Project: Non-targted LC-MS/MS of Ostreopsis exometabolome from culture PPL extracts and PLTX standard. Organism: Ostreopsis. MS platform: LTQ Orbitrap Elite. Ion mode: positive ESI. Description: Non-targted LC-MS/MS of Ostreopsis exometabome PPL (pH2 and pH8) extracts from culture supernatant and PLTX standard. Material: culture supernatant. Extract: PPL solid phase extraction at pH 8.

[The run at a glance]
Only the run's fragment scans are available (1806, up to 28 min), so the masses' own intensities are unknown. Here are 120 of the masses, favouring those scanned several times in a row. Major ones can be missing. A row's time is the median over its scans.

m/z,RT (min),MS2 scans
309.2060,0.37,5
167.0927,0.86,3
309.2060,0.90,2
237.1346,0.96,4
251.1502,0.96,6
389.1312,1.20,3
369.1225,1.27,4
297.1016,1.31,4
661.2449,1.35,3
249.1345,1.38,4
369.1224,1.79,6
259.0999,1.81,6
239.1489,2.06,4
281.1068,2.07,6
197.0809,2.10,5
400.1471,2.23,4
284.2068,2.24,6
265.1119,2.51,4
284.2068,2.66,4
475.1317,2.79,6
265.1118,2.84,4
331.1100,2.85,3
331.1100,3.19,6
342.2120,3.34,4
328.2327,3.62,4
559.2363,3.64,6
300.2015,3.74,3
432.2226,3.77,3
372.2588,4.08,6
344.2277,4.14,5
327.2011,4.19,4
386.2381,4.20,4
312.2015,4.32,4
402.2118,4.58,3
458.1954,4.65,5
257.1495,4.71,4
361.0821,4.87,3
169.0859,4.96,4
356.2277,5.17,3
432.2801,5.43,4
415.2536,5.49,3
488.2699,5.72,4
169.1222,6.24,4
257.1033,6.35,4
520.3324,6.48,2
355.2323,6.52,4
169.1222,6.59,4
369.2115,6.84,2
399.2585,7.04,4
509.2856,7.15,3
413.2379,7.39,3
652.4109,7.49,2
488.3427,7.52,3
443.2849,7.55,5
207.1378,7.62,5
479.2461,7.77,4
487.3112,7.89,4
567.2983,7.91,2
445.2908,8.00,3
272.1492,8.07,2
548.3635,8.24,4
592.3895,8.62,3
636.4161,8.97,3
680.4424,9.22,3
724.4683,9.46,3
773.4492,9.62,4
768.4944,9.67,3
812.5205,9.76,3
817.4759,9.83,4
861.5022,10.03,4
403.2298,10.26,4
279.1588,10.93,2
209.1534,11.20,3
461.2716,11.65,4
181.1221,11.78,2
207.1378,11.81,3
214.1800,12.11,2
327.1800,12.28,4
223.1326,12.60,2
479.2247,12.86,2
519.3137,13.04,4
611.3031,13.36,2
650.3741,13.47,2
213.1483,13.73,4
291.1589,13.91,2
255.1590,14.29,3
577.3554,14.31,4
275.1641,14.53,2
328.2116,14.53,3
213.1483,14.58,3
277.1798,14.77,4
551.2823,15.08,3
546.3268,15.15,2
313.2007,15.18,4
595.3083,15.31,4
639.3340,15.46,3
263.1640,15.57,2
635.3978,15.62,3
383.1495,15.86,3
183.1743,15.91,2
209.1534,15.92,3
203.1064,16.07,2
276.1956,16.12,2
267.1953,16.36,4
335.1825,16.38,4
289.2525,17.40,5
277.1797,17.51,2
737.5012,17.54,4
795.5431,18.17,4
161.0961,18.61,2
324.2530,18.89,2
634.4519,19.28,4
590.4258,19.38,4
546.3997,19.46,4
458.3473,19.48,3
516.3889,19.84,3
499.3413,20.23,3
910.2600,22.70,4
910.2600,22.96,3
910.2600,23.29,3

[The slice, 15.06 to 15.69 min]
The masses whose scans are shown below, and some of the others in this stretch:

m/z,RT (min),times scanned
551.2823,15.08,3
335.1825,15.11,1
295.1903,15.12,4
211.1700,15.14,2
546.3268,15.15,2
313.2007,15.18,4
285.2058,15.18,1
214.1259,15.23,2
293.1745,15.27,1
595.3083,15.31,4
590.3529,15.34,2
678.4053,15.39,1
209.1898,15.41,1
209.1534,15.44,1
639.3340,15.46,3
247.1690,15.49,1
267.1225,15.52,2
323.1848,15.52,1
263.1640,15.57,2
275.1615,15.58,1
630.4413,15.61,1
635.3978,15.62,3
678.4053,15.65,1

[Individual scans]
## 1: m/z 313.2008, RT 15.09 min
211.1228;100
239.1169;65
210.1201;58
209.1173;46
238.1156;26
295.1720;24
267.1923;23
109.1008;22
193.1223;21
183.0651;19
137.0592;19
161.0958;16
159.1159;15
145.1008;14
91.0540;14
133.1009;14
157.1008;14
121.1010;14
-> Best ion formula, uncertain: C17H29O5+. Another ion of the same compound would help confirm this. Confidence 0.73.
Peak formulas, by exact mass: 91.0540 C7H7+; 109.1008 C8H13+; 121.1010 C9H13+; 133.1009 C10H13+; 137.0592 C8H9O2+; 145.1008 C11H13+; 157.1008 C12H13+; 159.1159 C12H15+; 161.0958 C11H13O+; 183.0651 C9H11O4+; 193.1223 C12H17O2+; 209.1173 C12H17O3+

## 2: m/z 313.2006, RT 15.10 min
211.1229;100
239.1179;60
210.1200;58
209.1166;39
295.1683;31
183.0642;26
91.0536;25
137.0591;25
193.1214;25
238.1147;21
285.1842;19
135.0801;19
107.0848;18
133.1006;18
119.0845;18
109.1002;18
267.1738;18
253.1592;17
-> Composition C17H29O5+; not identified further. This scan alone may not settle the call.

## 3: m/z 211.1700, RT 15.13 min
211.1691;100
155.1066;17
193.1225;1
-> Best ion formula, uncertain: C13H23O2+. This scan alone may not settle the call. Confidence 0.85.
Peak formulas, by exact mass: 155.1066 C9H15O2+; 211.1691 C13H23O2+ precursor

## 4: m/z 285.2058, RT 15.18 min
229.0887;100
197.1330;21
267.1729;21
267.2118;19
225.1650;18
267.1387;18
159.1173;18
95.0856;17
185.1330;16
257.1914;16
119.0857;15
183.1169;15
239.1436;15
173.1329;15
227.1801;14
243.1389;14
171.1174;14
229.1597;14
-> Best ion formula, uncertain: C16H29O4+. Another ion of the same compound would help confirm this.

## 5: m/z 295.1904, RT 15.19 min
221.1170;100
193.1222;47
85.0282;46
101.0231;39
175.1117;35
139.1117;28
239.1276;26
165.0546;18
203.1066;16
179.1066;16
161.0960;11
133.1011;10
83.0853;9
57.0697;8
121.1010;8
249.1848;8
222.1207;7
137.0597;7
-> C17H27O4+; most likely C17H26O4 as [M+H]+. No structure assigned. Confidence 0.87.
Peak formulas, by exact mass: 57.0697 C4H9+; 83.0853 C6H11+; 85.0282 C4H5O2+; 101.0231 C4H5O3+; 121.1010 C9H13+; 133.1011 C10H13+; 137.0597 C8H9O2+; 139.1117 C9H15O+; 161.0960 C11H13O+; 165.0546 C9H9O3+; 175.1117 C12H15O+; 179.1066 C11H15O2+; 193.1222 C12H17O2+; 221.1170 C13H17O3+; 239.1276 C13H19O4+; 249.1848 C16H25O2+

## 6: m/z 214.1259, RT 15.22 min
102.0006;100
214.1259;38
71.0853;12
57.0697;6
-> C11H19NOS, seen as [M+H]+; assigned to Octhilinone, CCCCCCCCn1sccc1=O. Confidence 0.97.
Candidates for C11H19NOS [M+H]+, with the chance of each: Octhilinone, CCCCCCCCn1sccc1=O 97%; other 3%
Peak formulas, by exact mass: 57.0697 C4H9+ (piece *CCCC); 71.0853 C5H11+ (piece *CCCCC); 102.0006 C3H4NOS+; 214.1259 C11H20NOS+ precursor

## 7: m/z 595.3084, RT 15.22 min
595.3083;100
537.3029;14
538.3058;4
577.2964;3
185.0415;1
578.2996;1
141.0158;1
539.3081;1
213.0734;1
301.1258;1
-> C29H48NaO11+; most likely C29H48O11 as [M+Na]+. No structure assigned. Confidence 0.85.
Peak formulas, by exact mass: 141.0158 C4H6NaO4+; 185.0415 C6H10NaO5+; 213.0734 C8H14NaO5+; 301.1258 C12H22NaO7+; 537.3029 C27H46NaO9+; 577.2964 C29H46NaO10+; 595.3083 C29H48NaO11+ precursor

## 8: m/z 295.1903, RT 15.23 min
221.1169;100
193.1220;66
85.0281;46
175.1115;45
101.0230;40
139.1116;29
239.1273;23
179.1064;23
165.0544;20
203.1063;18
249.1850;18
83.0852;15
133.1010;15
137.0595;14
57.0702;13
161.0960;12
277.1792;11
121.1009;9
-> C17H27O4+; most likely C17H26O4 as [M+H]+. No structure assigned. Confidence 0.87.
Peak formulas, by exact mass: 57.0702 C4H9+; 83.0852 C6H11+; 85.0281 C4H5O2+; 101.0230 C4H5O3+; 121.1009 C9H13+; 133.1010 C10H13+; 137.0595 C8H9O2+; 139.1116 C9H15O+; 161.0960 C11H13O+; 165.0544 C9H9O3+; 175.1115 C12H15O+; 179.1064 C11H15O2+; 193.1220 C12H17O2+; 221.1169 C13H17O3+; 239.1273 C13H19O4+; 249.1850 C16H25O2+; 277.1792 C17H25O3+

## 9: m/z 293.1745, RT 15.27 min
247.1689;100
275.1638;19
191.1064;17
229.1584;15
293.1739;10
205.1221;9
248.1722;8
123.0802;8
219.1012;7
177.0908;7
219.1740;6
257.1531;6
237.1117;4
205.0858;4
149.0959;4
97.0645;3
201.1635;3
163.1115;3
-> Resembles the [M+H]+ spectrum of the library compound (CC(C(=O)O)=C1CCC2(C)CCC(O)C(C)C2C1=O, m/z 267.1591); the precursor differs by +C2H2. So [M+H]+ of C17H24O4. The scaffold is a hypothesis.
Peak formulas, by exact mass: 97.0645 C6H9O+; 123.0802 C8H11O+; 149.0959 C10H13O+; 163.1115 C11H15O+; 201.1635 C15H21+; 219.1740 C15H23O+; 229.1584 C16H21O+; 247.1689 C16H23O2+; 257.1531 C17H21O2+; 275.1638 C17H23O3+; 293.1739 C17H25O4+ precursor

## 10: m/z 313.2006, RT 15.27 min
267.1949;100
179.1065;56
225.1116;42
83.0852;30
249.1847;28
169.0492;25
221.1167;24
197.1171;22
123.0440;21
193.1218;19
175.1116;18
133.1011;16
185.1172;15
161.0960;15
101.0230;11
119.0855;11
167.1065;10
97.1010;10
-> Composition C17H29O5+; not identified further. Confidence 0.99.
Peak formulas, by exact mass: 83.0852 C6H11+; 97.1010 C7H13+; 101.0230 C4H5O3+; 119.0855 C9H11+; 123.0440 C7H7O2+; 133.1011 C10H13+; 161.0960 C11H13O+; 167.1065 C10H15O2+; 169.0492 C8H9O4+; 179.1065 C11H15O2+; 185.1172 C10H17O3+; 193.1218 C12H17O2+; 197.1171 C11H17O3+; 225.1116 C12H17O4+; 249.1847 C16H25O2+; 267.1949 C16H27O3+

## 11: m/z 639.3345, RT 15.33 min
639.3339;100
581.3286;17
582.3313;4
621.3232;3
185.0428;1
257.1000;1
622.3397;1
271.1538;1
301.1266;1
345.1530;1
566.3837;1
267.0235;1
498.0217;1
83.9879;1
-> Best ion formula, uncertain: C31H52NaO12+. Confidence 0.61.
Peak formulas, by exact mass: 257.1000 C10H18NaO6+; 271.1538 C14H23O5+; 301.1266 C14H21O7+; 345.1530 C16H25O8+; 581.3286 C29H50NaO10+; 621.3232 C31H50NaO11+; 639.3339 C31H52NaO12+ precursor

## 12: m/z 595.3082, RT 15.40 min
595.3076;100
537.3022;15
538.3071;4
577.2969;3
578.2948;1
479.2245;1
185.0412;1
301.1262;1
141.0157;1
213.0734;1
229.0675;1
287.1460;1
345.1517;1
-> C29H48NaO11+; most likely C29H48O11 as [M+Na]+. No structure assigned. Confidence 0.85.
Peak formulas, by exact mass: 141.0157 C4H6NaO4+; 185.0412 C6H10NaO5+; 213.0734 C8H14NaO5+; 229.0675 C8H14NaO6+; 287.1460 C12H24NaO6+; 301.1262 C12H22NaO7+; 479.2245 C23H36NaO9+; 537.3022 C27H46NaO9+; 577.2969 C29H46NaO10+; 595.3076 C29H48NaO11+ precursor

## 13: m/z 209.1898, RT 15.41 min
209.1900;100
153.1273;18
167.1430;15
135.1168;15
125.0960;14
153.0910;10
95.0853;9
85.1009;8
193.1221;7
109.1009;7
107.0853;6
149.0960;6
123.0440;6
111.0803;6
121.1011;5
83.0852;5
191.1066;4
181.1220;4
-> Composition C14H25O+; not identified further. Confidence 1.00.
Peak formulas, by exact mass: 83.0852 C6H11+; 85.1009 C6H13+; 95.0853 C7H11+; 107.0853 C8H11+; 109.1009 C8H13+; 111.0803 C7H11O+; 121.1011 C9H13+; 125.0960 C8H13O+; 135.1168 C10H15+; 153.1273 C10H17O+; 167.1430 C11H19O+; 209.1900 C14H25O+ precursor

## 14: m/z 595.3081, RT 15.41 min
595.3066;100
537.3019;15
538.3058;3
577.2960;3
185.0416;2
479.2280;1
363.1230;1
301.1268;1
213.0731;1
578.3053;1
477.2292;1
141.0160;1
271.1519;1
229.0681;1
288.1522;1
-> C29H48NaO11+; most likely C29H48O11 as [M+Na]+. No structure assigned. Confidence 0.84.
Peak formulas, by exact mass: 141.0160 C4H6NaO4+; 185.0416 C6H10NaO5+; 213.0731 C8H14NaO5+; 229.0681 C8H14NaO6+; 271.1519 C12H24NaO5+; 301.1268 C14H21O7+; 477.2292 C20H38NaO11+; 537.3019 C27H46NaO9+; 577.2960 C29H46NaO10+; 595.3066 C29H48NaO11+ precursor

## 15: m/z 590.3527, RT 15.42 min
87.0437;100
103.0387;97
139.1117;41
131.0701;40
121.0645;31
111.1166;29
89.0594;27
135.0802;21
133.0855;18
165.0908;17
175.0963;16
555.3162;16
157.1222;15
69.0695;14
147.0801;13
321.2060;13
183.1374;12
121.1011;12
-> Comes out with scan 7, and together they fit one molecule, C29H48O11, as [M+Na]+ there and [M+NH4]+ here. That would make the ion C29H52NO11+.
Peak formulas, by exact mass: 69.0695 C5H9+; 87.0437 C4H7O2+; 89.0594 C4H9O2+; 103.0387 C4H7O3+; 111.1166 C8H15+; 121.0645 C8H9O+; 121.1011 C9H13+; 131.0701 C6H11O3+; 133.0855 C6H13O3+; 135.0802 C9H11O+; 139.1117 C9H15O+; 147.0801 C10H11O+; 157.1222 C9H17O2+; 165.0908 C10H13O2+; 175.0963 C8H15O4+; 183.1374 C11H19O2+; 321.2060 C19H29O4+; 555.3162 C29H47O10+

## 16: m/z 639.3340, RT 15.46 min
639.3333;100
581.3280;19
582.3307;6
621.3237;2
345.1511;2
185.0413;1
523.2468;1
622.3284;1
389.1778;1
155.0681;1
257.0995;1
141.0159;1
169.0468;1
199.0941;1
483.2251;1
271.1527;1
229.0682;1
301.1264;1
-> Best ion formula, uncertain: C31H52NaO12+. Confidence 0.61.
Peak formulas, by exact mass: 141.0159 C4H6NaO4+; 155.0681 C6H12NaO3+; 185.0413 C6H10NaO5+; 257.0995 C10H18NaO6+; 345.1511 C14H26NaO8+; 389.1778 C16H30NaO9+; 581.3280 C29H50NaO10+; 621.3237 C31H50NaO11+; 639.3333 C31H52NaO12+ precursor

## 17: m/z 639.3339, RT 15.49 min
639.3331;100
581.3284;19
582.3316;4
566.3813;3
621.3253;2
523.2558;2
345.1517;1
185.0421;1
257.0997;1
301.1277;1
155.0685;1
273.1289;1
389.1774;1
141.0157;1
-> Best ion formula, uncertain: C31H52NaO12+. Confidence 0.61.
Peak formulas, by exact mass: 141.0157 C4H6NaO4+; 155.0685 C6H12NaO3+; 185.0421 C6H10NaO5+; 257.0997 C10H18NaO6+; 301.1277 C14H21O7+; 345.1517 C14H26NaO8+; 389.1774 C16H30NaO9+; 581.3284 C29H50NaO10+; 621.3253 C31H50NaO11+; 639.3331 C31H52NaO12+ precursor

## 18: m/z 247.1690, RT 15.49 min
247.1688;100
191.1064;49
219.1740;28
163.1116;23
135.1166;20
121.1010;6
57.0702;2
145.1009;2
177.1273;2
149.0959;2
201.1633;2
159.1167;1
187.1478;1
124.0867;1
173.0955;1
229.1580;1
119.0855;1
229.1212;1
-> Composition C16H23O2+; not identified further. Confidence 1.00.
Peak formulas, by exact mass: 57.0702 C4H9+; 121.1010 C9H13+; 135.1166 C10H15+; 145.1009 C11H13+; 163.1116 C11H15O+; 191.1064 C12H15O2+; 219.1740 C15H23O+; 247.1688 C16H23O2+ precursor

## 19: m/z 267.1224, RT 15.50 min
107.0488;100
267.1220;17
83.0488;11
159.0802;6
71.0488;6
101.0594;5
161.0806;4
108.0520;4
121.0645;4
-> Composition C14H19O5+; not identified further. Confidence 0.99.
Peak formulas, by exact mass: 71.0488 C4H7O+; 83.0488 C5H7O+; 101.0594 C5H9O2+; 107.0488 C7H7O+; 159.0802 C11H11O+; 161.0806 C7H13O4+; 267.1220 C14H19O5+ precursor

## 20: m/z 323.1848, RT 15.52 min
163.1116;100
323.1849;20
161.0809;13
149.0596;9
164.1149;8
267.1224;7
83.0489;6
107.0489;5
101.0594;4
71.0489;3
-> Best ion formula, uncertain: C18H27O5+. Confidence 0.60.
Candidates for C18H26O5 [M+H]+, with the chance of each: CC(C)(C)c1cc(CCC(=O)OCC2(CO)COC2)ccc1O (in silico) 14%; other 86%
Peak formulas, by exact mass: 83.0489 C5H7O+; 101.0594 C5H9O2+; 107.0489 C7H7O+; 149.0596 C9H9O2+; 161.0809 C7H13O4+; 163.1116 C11H15O+; 267.1224 C14H19O5+; 323.1849 C18H27O5+ precursor

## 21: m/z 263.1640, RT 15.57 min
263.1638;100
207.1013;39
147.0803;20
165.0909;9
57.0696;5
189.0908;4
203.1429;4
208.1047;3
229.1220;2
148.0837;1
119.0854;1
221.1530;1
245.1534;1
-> Composition C16H23O3+; not identified further. Confidence 1.00.
Peak formulas, by exact mass: 57.0696 C4H9+; 147.0803 C10H11O+; 165.0909 C10H13O2+; 189.0908 C12H13O2+; 203.1429 C14H19O+; 207.1013 C12H15O3+; 229.1220 C15H17O2+; 263.1638 C16H23O3+ precursor

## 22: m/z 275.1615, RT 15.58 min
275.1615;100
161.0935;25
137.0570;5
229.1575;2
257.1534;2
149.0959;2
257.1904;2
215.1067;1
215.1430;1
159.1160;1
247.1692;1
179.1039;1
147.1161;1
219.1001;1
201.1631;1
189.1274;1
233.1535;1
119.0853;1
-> C15H24NaO3+; most likely C15H24O3 as [M+Na]+. No structure assigned. Confidence 0.95. Class: Prenol lipids.
Peak formulas, by exact mass: 119.0853 C9H11+; 137.0570 C6H10NaO2+; 147.1161 C11H15+; 149.0959 C10H13O+; 159.1160 C12H15+; 161.0935 C9H14NaO+; 179.1039 C9H16NaO2+; 189.1274 C13H17O+; 201.1631 C15H21+; 215.1430 C15H19O+; 233.1535 C15H21O2+; 275.1615 C15H24NaO3+ precursor

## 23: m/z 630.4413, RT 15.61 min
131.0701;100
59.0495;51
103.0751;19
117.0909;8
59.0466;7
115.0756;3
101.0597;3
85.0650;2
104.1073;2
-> C30H64NO12+; most likely C30H60O12 as [M+NH4]+. No structure assigned. Confidence 0.91.
Candidates for C30H60O12 [M+NH4]+, with the chance of each: CC(O)COC(C)COC(C)COC(C)COC(C)COC(C)COC(C)COC(C)COC(C)COC(C)C(=O)O (in silico) 9%; CC(O)COC(C)COC(C)COC(C)COC(C)COC(C)COC(C)COC(C)COC(C)COCCC(=O)O 6%; other 85%
Peak formulas, by exact mass: 59.0495 C3H7O+; 103.0751 C5H11O2+; 117.0909 C6H13O2+; 131.0701 C6H11O3+

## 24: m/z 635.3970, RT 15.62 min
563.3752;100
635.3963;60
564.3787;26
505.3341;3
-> Appears at about the same time as scan 23, and together they fit one molecule, C30H60O12, as [M+NH4]+ there and [M+Na]+ here. So this ion is probably C30H60NaO12+.
Peak formulas, by exact mass: 563.3752 C27H56NaO10+; 635.3963 C30H60NaO12+ precursor

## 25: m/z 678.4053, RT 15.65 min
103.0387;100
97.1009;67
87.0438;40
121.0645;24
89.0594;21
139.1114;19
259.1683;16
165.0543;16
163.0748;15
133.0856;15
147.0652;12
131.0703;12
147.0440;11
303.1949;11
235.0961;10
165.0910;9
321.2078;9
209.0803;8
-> C33H60NO13+; most likely C33H56O13 as [M+NH4]+. No structure assigned. Confidence 0.91.
Peak formulas, by exact mass: 87.0438 C4H7O2+; 89.0594 C4H9O2+; 97.1009 C7H13+; 103.0387 C4H7O3+; 121.0645 C8H9O+; 131.0703 C6H11O3+; 133.0856 C6H13O3+; 139.1114 C9H15O+; 147.0440 C9H7O2+; 147.0652 C6H11O4+; 163.0748 C10H11O2+; 165.0543 C9H9O3+; 165.0910 C10H13O2+; 209.0803 C11H13O4+; 235.0961 C13H15O4+; 259.1683 C17H23O2+; 303.1949 C19H27O3+

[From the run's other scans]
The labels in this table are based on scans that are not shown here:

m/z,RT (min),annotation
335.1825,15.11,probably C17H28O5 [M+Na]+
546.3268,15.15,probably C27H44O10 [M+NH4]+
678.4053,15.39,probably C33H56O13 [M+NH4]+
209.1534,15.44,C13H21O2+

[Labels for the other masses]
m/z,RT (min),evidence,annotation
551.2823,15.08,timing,probably [M+Na]+ of the molecule that gives 546.3268 (C27H44O10)
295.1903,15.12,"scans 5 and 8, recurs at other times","probably C17H26O4 [M+H]+ (perhaps background, or a peak's tail)"
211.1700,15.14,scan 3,tentatively C13H23O2+
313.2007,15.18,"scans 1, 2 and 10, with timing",probably [M+H]+ of the molecule that gives 335.1825 (C17H28O5)
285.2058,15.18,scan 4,tentatively C16H29O4+
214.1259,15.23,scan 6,"Octhilinone, C11H19NOS [M+H]+, usually a lab contaminant"
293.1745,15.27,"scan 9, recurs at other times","probably C17H24O4 [M+H]+ (perhaps background, or a peak's tail)"
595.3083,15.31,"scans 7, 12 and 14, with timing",probably [M+Na]+ of the molecule that gives 590.3529 (C29H48O11)
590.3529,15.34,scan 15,probably C29H48O11 [M+NH4]+
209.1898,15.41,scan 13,C14H25O+
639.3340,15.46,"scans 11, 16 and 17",tentatively C31H52NaO12+
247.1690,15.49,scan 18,C16H23O2+
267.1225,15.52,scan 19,C14H19O5+
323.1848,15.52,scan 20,tentatively C18H27O5+
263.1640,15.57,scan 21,C16H23O3+
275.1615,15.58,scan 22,probably C15H24O3 [M+Na]+
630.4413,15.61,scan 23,probably C30H60O12 [M+NH4]+
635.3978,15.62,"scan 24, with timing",probably [M+Na]+ of the molecule that gives 630.4413 (C30H60O12)
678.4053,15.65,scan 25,probably C33H56O13 [M+NH4]+

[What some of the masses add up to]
- At 15.11 min, 2 masses probably come from one molecule, C17H28O5: 335.1825 [M+Na]+ and 313.2007 [M+H]+.
- At 15.15 min, 2 masses probably come from one molecule, C27H44O10: 546.3268 [M+NH4]+ and 551.2823 [M+Na]+.
- At 15.34 min, 2 masses probably come from one molecule, C29H48O11: 590.3529 [M+NH4]+ and 595.3083 [M+Na]+.
- At 15.61 min, 2 masses probably come from one molecule, C30H60O12: 630.4413 [M+NH4]+ and 635.3978 [M+Na]+.